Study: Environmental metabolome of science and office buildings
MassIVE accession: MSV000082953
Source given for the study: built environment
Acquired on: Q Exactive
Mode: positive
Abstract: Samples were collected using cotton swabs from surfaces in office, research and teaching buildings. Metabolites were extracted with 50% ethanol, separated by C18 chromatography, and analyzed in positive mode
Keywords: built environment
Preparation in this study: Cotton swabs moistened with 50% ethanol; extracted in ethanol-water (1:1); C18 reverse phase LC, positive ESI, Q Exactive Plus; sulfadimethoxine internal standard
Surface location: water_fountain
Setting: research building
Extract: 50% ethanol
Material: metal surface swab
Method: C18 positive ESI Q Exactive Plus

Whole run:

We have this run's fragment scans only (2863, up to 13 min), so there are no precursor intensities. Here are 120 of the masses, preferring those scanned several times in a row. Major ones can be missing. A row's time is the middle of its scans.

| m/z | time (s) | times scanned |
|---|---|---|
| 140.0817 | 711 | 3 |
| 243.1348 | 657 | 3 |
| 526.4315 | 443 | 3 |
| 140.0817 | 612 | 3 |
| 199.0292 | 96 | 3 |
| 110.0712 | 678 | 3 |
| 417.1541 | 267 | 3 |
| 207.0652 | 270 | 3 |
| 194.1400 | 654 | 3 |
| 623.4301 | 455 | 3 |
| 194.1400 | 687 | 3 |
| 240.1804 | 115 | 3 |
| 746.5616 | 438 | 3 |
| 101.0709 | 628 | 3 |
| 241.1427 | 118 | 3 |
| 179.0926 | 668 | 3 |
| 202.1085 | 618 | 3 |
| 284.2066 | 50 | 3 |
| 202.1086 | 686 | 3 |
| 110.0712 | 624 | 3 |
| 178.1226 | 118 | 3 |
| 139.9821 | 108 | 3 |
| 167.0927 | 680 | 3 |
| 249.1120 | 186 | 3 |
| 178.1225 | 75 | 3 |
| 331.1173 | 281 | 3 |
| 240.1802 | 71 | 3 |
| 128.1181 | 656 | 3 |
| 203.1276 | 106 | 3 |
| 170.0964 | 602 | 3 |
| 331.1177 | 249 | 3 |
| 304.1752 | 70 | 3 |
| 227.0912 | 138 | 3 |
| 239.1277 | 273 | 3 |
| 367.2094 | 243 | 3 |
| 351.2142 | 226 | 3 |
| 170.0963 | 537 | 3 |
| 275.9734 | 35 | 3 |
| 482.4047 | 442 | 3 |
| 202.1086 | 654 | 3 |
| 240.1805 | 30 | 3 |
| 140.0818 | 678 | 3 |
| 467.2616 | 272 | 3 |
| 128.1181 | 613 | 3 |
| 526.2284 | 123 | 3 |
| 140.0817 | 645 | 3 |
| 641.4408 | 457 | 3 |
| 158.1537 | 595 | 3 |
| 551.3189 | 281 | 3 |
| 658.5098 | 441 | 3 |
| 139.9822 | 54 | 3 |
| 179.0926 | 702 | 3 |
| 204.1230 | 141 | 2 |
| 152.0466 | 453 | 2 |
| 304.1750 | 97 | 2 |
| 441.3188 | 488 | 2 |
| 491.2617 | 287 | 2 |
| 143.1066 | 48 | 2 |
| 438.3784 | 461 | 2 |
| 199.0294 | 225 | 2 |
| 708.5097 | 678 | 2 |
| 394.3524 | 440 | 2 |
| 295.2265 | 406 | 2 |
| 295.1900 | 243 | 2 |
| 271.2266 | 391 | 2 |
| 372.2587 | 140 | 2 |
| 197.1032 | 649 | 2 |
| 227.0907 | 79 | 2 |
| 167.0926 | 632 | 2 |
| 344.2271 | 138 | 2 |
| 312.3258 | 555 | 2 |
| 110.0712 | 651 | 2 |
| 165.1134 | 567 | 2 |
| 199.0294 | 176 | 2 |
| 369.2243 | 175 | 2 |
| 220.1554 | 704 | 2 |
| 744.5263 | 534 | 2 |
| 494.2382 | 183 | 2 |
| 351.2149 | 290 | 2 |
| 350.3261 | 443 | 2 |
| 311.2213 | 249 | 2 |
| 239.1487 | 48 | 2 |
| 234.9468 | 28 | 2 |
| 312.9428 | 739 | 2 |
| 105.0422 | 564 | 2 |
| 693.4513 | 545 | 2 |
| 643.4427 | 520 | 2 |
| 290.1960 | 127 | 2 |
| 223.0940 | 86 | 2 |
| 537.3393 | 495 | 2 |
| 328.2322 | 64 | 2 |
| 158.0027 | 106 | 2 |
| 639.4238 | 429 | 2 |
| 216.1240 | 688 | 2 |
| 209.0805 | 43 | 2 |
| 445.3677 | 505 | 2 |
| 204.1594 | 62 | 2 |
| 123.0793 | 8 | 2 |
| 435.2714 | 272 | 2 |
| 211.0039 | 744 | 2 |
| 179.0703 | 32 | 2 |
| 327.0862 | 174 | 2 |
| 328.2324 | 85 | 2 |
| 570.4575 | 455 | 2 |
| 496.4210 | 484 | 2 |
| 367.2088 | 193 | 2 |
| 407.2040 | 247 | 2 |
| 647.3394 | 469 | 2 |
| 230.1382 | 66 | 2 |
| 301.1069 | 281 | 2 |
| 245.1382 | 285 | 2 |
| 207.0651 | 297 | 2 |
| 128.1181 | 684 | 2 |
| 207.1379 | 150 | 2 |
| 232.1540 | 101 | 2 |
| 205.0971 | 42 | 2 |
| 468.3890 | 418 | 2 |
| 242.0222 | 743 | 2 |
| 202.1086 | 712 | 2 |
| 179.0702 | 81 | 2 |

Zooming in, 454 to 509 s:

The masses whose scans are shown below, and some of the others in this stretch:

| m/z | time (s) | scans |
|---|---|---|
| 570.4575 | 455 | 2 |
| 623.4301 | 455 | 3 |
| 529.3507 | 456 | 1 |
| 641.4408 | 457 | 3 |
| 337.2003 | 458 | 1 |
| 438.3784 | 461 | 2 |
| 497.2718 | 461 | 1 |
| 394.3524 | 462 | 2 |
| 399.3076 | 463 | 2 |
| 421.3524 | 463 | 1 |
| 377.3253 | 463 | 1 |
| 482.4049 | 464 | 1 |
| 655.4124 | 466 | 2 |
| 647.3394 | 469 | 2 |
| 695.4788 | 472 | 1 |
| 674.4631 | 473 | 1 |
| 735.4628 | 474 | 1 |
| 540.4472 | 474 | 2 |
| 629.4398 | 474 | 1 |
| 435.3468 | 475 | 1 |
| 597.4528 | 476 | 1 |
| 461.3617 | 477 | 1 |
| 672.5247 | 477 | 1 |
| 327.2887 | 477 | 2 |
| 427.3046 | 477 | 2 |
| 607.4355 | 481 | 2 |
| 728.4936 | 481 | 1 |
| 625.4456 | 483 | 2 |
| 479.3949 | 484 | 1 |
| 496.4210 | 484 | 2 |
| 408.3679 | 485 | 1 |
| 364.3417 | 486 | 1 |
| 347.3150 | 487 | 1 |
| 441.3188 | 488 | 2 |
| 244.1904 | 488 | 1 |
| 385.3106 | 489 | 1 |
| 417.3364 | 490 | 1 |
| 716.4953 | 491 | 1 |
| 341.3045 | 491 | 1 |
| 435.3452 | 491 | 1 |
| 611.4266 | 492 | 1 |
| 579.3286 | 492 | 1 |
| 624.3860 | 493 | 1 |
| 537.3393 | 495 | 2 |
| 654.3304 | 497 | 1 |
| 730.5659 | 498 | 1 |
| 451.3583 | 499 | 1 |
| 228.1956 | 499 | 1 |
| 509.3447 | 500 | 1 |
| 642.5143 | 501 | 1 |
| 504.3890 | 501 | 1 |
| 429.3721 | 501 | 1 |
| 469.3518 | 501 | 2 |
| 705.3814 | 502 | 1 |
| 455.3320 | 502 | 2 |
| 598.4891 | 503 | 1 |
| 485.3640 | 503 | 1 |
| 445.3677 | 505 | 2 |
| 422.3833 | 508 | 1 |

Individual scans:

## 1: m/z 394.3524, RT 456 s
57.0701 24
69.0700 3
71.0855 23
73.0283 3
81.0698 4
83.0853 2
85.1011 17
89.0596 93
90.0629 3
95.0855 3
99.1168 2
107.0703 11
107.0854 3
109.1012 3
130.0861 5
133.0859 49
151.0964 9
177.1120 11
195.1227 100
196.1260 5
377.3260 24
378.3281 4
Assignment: Assigned ions: 377.3260 C21H45O5+, 195.1227 C8H19O5+, 107.0703 C4H11O3+, 85.1011 C6H13+, 71.0855 C5H11+, 57.0701 C4H9+. Likely formula C21H44O5 ([M+NH4]+, ion C21H48NO5+). Confidence 0.99. Likely class: Organooxygen compounds.

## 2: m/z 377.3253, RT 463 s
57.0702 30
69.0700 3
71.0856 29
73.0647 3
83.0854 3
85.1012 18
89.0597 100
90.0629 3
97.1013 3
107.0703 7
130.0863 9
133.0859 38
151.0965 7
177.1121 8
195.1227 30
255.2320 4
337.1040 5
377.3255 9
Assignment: Comes out with scan 1, and the two masses fit one molecule, C21H44O5, as [M+NH4]+ there and [M+H]+ here. Tentatively 2-[2-[2-(2-tridecoxyethoxy)ethoxy]ethoxy]ethanol, CCCCCCCCCCCCCOCCOCCOCCOCCO or a related isomer (C21H44O5, [M+H]+). Confidence 0.58. Likely class: Organooxygen compounds.

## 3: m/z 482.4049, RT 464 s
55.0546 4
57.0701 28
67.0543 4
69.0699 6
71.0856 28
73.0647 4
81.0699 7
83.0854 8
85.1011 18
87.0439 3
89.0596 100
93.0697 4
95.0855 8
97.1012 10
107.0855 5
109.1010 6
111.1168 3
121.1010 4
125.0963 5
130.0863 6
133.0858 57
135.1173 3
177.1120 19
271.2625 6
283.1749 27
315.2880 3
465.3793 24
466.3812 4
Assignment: Peaks explained: 465.3793 C25H53O7+, 283.1749 C12H27O7+, 97.1012 C7H13+, 85.1011 C6H13+, 71.0856 C5H11+, 57.0701 C4H9+. Likely formula C25H52O7 ([M+NH4]+, ion C25H56NO7+). Confidence 0.97. Likely class: Organooxygen compounds.

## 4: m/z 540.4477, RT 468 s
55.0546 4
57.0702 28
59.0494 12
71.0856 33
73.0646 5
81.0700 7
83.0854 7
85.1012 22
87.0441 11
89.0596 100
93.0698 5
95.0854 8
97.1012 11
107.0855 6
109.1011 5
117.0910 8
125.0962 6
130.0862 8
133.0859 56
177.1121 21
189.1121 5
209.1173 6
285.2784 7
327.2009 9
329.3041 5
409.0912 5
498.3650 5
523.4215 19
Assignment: Assigned ions: 85.1012 C6H13+, 71.0856 C5H11+, 57.0702 C4H9+. Likely formula C28H58O8 ([M+NH4]+, ion C28H62NO8+). Confidence 0.95. Likely class: Organooxygen compounds.
Ranked candidates for C28H58O8 [M+NH4]+: CCCCCCCCCCCCCCOCCOCCOCCOCCOCCOCCOCCO, p=0.44; other, p=0.56

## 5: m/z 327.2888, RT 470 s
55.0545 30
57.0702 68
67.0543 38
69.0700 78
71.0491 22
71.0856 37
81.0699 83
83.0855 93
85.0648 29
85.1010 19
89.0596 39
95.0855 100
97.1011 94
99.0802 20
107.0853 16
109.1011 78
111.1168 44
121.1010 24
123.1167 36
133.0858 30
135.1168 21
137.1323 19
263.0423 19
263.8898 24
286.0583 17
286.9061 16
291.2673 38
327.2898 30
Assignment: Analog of FA 18:1; mass difference +44.0262, +C2H4O. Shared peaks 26, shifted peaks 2. Ion C20H39O3+, neutral C20H38O3. The formula is firmer than the structure.

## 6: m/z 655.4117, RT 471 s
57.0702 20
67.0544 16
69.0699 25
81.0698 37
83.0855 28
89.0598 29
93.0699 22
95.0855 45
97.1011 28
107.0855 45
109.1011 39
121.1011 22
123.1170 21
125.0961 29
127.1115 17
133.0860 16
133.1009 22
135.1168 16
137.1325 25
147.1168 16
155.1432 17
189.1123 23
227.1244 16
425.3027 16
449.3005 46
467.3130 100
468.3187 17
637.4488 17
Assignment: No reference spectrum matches. No confident formula. Small ions: 109.1011 C8H13+, 107.0855 C8H11+, 95.0855 C7H11+, 89.0598 C4H9O2+, 81.0698 C6H9+.

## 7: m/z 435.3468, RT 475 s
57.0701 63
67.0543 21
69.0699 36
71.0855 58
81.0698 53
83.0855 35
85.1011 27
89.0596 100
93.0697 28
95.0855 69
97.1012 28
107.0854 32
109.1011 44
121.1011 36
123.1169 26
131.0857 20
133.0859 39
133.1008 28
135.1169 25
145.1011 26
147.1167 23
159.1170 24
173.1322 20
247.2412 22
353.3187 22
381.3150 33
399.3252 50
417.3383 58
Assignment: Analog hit: cholestan-6-oxo-3,5-diol (LMST01010126) | CC(C)CCCC(C)C1CCC2C3CC(=O)C4(O)CC(O)CCC4(C)C3CCC12C | [M+H-H2O]+ | delta +34.0055 | +H2O2. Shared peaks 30, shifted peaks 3. That gives C27H47O4+. Treat the relationship as a lead only.

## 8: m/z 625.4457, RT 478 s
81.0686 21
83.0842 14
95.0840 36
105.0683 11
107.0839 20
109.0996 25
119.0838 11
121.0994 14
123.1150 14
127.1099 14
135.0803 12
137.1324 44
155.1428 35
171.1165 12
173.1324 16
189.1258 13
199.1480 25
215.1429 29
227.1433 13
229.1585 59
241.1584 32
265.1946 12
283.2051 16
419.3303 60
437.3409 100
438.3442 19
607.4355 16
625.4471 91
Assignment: Composition C39H61O6+; not identified further. Confidence 0.93.

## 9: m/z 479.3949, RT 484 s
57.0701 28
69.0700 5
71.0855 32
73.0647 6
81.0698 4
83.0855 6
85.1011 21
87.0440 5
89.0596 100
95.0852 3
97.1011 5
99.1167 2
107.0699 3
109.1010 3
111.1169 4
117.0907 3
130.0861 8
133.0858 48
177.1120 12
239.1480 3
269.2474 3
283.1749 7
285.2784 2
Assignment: Tentatively 3,6,9,12,15,18-Hexaoxadotriacontan-1-ol, CCCCCCCCCCCCCCOCCOCCOCCOCCOCCOCCO or a related isomer (C26H54O7, [M+H]+). Confidence 0.65. Likely class: Organooxygen compounds.

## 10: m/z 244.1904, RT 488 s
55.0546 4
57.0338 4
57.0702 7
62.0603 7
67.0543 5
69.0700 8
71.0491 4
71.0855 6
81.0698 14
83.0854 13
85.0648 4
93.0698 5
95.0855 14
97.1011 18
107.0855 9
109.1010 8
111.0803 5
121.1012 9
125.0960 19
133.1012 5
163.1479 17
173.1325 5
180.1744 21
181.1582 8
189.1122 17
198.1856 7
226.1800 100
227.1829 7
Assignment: Likely formula C13H25NO3 ([M+H]+, ion C13H26NO3+). Confidence 0.94. Likely class: Fatty Acyls.
Ranked candidates for C13H25NO3 [M+H]+: 13-amino-13-oxotridecanoic acid, NC(=O)CCCCCCCCCCCC(=O)O (in silico), p=0.21; other, p=0.79

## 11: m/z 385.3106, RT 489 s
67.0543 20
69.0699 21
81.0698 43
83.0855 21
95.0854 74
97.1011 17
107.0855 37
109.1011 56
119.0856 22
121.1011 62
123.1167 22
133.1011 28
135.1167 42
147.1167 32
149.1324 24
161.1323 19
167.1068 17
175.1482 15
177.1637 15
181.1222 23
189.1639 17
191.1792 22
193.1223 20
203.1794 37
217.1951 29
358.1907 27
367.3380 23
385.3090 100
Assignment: Composition C26H41O2+; not identified further. Confidence 1.00. Likely class: Steroids and steroid derivatives.

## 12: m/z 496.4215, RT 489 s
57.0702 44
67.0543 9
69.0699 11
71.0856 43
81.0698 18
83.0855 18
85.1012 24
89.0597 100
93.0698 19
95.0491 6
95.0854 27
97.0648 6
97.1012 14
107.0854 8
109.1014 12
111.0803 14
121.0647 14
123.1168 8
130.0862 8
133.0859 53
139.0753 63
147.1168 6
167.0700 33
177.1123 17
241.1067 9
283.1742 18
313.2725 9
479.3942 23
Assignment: Comes out with scan 9, and together they fit one molecule, C26H54O7, as [M+H]+ there and [M+NH4]+ here. The ion is then C26H58NO7+.
Ranked candidates for C26H54O7 [M+NH4]+: 3,6,9,12,15,18-Hexaoxadotriacontan-1-ol, CCCCCCCCCCCCCCOCCOCCOCCOCCOCCOCCO, p=0.43; other, p=0.57

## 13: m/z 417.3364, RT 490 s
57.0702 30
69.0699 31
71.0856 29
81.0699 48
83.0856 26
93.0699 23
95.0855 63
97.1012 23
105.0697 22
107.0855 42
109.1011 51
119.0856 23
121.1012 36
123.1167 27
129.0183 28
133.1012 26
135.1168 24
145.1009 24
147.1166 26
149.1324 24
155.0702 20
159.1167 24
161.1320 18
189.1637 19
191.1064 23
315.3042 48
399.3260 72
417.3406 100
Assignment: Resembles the [M+H-H2O]+ spectrum of 22R-hydroxycholesterol (LMST01010086) (CC(C)CCC(O)C(C)C1CCC2C3CC=C4CC(O)CCC4(C)C3CCC12C, m/z 385.3465); the precursor differs by +O2. 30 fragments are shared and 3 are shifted. That gives C27H45O3+. The scaffold is a hypothesis.

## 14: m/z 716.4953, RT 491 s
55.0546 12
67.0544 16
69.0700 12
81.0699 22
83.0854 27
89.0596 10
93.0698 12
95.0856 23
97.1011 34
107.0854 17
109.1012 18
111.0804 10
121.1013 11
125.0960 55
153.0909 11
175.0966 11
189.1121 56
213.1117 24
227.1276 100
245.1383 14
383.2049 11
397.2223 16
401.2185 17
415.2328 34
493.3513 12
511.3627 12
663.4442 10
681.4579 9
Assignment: Likely formula C38H66O11 ([M+NH4]+, ion C38H70NO11+). Confidence 0.91.

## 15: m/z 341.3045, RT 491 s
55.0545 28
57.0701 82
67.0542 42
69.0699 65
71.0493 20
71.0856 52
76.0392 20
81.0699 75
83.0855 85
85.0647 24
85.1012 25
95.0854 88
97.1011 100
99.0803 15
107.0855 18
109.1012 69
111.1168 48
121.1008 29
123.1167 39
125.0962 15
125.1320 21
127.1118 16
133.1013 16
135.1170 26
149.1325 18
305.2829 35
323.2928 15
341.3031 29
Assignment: Composition C21H41O3+; not identified further. Confidence 1.00.

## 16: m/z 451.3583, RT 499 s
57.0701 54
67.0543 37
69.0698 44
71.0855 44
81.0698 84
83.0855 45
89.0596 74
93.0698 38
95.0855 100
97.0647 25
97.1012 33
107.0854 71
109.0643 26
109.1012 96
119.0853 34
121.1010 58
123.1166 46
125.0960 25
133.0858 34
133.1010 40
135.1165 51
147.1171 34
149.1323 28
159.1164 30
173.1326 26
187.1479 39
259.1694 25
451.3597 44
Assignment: Fragments: 109.1012 C8H13+, 107.0854 C8H11+, 95.0855 C7H11+, 81.0698 C6H9+. Precursor ion composition C31H47O2+; no structure assigned.

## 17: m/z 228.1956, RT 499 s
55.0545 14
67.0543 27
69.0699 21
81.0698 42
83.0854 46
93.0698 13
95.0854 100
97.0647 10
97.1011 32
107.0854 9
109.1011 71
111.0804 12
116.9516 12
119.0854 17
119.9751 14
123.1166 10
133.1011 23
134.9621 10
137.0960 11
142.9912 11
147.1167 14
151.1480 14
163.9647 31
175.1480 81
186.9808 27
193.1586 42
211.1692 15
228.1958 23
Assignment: Fragments: 193.1586 C13H21O+, 175.1480 C13H19+, 109.1011 C8H13+, 95.0854 C7H11+, 83.0854 C6H11+, 81.0698 C6H9+. Composition C13H26NO2+; not identified further. Confidence 1.00.

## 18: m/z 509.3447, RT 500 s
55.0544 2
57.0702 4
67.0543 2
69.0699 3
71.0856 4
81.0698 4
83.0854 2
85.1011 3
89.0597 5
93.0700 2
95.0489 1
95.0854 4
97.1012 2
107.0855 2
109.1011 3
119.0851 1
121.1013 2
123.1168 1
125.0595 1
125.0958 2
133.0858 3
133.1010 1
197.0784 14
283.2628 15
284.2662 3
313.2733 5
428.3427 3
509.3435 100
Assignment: Likely formula C27H50O7 ([M+Na]+, ion C27H50NaO7+). Confidence 0.90.

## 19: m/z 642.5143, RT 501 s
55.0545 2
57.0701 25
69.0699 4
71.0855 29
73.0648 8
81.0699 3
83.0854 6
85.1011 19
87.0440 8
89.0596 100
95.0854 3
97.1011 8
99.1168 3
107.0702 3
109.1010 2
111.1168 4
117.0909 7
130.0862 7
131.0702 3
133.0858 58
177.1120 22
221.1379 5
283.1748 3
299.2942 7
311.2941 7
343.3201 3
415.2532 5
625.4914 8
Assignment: Composition C33H72NO10+; not identified further. Confidence 0.99. Likely class: Organooxygen compounds.

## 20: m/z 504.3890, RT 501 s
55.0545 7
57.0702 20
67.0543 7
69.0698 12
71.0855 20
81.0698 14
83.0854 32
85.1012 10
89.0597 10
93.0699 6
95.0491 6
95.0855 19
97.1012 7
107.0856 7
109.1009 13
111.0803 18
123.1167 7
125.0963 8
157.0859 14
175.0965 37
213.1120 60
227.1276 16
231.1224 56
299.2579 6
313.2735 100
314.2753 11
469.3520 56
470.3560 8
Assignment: Elutes with scan 18, and together they fit one molecule, C27H50O7, as [M+Na]+ there and [M+NH4]+ here. The ion is then C27H54NO7+.

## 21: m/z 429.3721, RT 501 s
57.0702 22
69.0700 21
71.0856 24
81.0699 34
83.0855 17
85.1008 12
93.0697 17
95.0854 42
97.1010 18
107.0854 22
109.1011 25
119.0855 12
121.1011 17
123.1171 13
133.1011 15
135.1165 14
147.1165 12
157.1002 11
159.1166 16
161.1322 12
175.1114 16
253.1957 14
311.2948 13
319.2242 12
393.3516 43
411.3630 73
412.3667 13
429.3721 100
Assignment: Likely formula C29H48O2 ([M+H]+, ion C29H49O2+). Confidence 0.84. Likely class: Steroids and steroid derivatives.
Ranked candidates for C29H48O2 [M+H]+: CCC(CCC(C)C1CCC2C3C(=O)C=C4CC(O)CCC4(C)C3CCC12C)C(C)C, p=0.12; 6alpha-hydroxystigmast-4-en-3-one, CCC(CCC(C)C1CCC2C3CC(O)C4=CC(=O)CCC4(C)C3CCC12C)C(C)C, p=0.10; CCC(CCC(C)C1CCC2C3C(C=O)=C4CC(O)CCC4(C)C3CCC12C)C(C)C, p=0.05; other, p=0.73

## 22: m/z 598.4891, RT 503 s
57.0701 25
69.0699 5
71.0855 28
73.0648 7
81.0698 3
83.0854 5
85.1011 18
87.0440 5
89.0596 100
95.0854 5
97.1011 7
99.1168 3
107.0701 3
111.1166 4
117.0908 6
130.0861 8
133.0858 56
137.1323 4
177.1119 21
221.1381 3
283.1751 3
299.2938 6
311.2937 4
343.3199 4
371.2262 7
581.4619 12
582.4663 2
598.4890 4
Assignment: Fragment formulas: 85.1011 C6H13+, 71.0855 C5H11+, 57.0701 C4H9+. Composition C31H68NO9+; not identified further. Confidence 1.00. Likely class: Organooxygen compounds.

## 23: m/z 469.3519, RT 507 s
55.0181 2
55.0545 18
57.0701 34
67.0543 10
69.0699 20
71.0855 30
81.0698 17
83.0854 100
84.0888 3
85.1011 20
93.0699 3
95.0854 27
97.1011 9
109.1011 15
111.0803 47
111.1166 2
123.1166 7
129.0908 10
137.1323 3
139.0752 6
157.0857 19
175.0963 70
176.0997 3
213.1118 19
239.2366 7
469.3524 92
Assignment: Fragment formulas: 175.0963 C8H15O4+, 111.0803 C7H11O+, 95.0854 C7H11+, 83.0854 C6H11+, 71.0855 C5H11+, 57.0701 C4H9+. Best ion formula, uncertain: C27H49O6+. Confidence 0.88.

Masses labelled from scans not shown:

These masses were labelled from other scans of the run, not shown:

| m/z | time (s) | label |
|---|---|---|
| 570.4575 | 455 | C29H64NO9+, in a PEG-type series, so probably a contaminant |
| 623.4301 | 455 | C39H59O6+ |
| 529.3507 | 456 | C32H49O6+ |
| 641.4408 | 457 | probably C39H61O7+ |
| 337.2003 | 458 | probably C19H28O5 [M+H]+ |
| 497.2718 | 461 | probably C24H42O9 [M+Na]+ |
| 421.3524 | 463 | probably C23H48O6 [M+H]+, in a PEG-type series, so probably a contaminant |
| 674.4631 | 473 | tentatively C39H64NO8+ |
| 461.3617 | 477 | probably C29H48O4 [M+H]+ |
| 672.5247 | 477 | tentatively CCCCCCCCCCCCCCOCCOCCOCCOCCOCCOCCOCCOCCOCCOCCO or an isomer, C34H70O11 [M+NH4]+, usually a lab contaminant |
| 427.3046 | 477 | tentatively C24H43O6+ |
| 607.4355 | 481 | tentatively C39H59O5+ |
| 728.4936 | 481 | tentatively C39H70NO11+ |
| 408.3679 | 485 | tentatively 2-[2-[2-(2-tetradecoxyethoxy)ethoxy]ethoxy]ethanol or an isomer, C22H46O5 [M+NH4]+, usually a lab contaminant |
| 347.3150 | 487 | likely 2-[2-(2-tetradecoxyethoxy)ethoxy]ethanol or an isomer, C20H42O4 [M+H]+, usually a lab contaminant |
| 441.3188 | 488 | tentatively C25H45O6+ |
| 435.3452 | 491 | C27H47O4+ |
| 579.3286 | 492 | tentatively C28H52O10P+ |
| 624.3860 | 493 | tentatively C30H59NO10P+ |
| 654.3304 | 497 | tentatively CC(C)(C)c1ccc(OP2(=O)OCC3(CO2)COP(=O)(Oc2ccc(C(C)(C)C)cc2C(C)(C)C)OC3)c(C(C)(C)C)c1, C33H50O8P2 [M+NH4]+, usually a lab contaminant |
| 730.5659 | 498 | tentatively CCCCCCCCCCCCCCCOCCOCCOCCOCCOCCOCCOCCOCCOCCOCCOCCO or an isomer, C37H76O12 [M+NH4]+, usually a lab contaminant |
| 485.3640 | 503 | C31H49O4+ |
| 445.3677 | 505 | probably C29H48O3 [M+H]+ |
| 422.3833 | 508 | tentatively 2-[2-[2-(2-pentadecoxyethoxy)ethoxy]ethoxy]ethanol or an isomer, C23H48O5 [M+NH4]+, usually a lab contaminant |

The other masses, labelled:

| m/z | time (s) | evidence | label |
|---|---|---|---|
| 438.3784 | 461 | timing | probably [M+NH4]+ of the molecule that gives 421.3524 (C23H48O6), in a PEG-type series, so probably a contaminant |
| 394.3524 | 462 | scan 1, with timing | probably [M+NH4]+ of the molecule that gives 377.3253 (C21H44O5), usually a lab contaminant |
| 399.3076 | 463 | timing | probably [M+Na]+ of the molecule that gives 377.3253 (C21H44O5), usually a lab contaminant |
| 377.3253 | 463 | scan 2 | tentatively 2-[2-[2-(2-tridecoxyethoxy)ethoxy]ethoxy]ethanol or an isomer, C21H44O5 [M+H]+, usually a lab contaminant |
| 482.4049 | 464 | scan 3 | probably C25H52O7 [M+NH4]+, in a PEG-type series, so probably a contaminant |
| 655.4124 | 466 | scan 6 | unknown |
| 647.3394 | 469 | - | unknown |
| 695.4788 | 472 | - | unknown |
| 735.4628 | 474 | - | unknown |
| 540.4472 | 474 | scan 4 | probably C28H58O8 [M+NH4]+, in a PEG-type series, so probably a contaminant |
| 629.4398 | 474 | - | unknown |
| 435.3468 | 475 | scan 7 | C27H47O4+ |
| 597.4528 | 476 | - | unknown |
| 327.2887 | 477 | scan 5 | C20H39O3+ |
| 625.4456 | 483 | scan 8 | C39H61O6+ |
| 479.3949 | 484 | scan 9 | tentatively 3,6,9,12,15,18-Hexaoxadotriacontan-1-ol or an isomer, C26H54O7 [M+H]+, usually a lab contaminant |
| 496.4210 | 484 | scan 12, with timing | probably [M+NH4]+ of the molecule that gives 479.3949 (tentatively 3,6,9,12,15,18-Hexaoxadotriacontan-1-ol or an isomer), usually a lab contaminant |
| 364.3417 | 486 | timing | probably [M+NH4]+ of the molecule that gives 347.3150 (likely 2-[2-(2-tetradecoxyethoxy)ethoxy]ethanol or an isomer), usually a lab contaminant |
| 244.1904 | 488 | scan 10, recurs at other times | probably C13H25NO3 [M+H]+ (perhaps background, or a peak's tail) |
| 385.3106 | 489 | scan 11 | C26H41O2+ |
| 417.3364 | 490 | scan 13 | C27H45O3+ |
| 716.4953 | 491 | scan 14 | probably C38H66O11 [M+NH4]+ |
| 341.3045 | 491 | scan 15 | C21H41O3+ |
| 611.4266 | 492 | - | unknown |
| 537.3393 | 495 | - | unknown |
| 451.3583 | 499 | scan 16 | C31H47O2+ |
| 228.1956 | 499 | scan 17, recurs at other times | C13H26NO2+ (perhaps background, or a peak's tail) |
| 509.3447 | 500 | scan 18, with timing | probably [M+Na]+ of the molecule that gives 504.3890 (C27H50O7) |
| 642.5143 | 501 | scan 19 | C33H72NO10+, in a PEG-type series, so probably a contaminant |
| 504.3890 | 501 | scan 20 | probably C27H50O7 [M+NH4]+ |
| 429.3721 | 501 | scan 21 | probably C29H48O2 [M+H]+ |
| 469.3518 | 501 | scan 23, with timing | probably [M+H-H2O]+ of the molecule that gives 504.3890 (C27H50O7) |
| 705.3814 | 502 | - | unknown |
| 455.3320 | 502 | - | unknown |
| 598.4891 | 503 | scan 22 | C31H68NO9+, in a PEG-type series, so probably a contaminant |

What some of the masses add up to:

- At 463 s, 2 masses probably come from one molecule, C23H48O6, in a PEG-type series, so probably a contaminant: 421.3524 [M+H]+ and 438.3784 [M+NH4]+.
- At 463 s, 3 masses probably come from one molecule, tentatively 2-[2-[2-(2-tridecoxyethoxy)ethoxy]ethoxy]ethanol or an isomer (C21H44O5), usually a lab contaminant: 377.3253 [M+H]+, 399.3076 [M+Na]+ and 394.3524 [M+NH4]+.
- At 484 s, 2 masses probably come from one molecule, tentatively 3,6,9,12,15,18-Hexaoxadotriacontan-1-ol or an isomer (C26H54O7), usually a lab contaminant: 479.3949 [M+H]+ and 496.4210 [M+NH4]+.
- At 487 s, 2 masses probably come from one molecule, likely 2-[2-(2-tetradecoxyethoxy)ethoxy]ethanol or an isomer (C20H42O4), usually a lab contaminant: 347.3150 [M+H]+ and 364.3417 [M+NH4]+.
- At 501 s, 3 masses probably come from one molecule, C27H50O7: 504.3890 [M+NH4]+, 509.3447 [M+Na]+ and 469.3518 [M+H-H2O]+.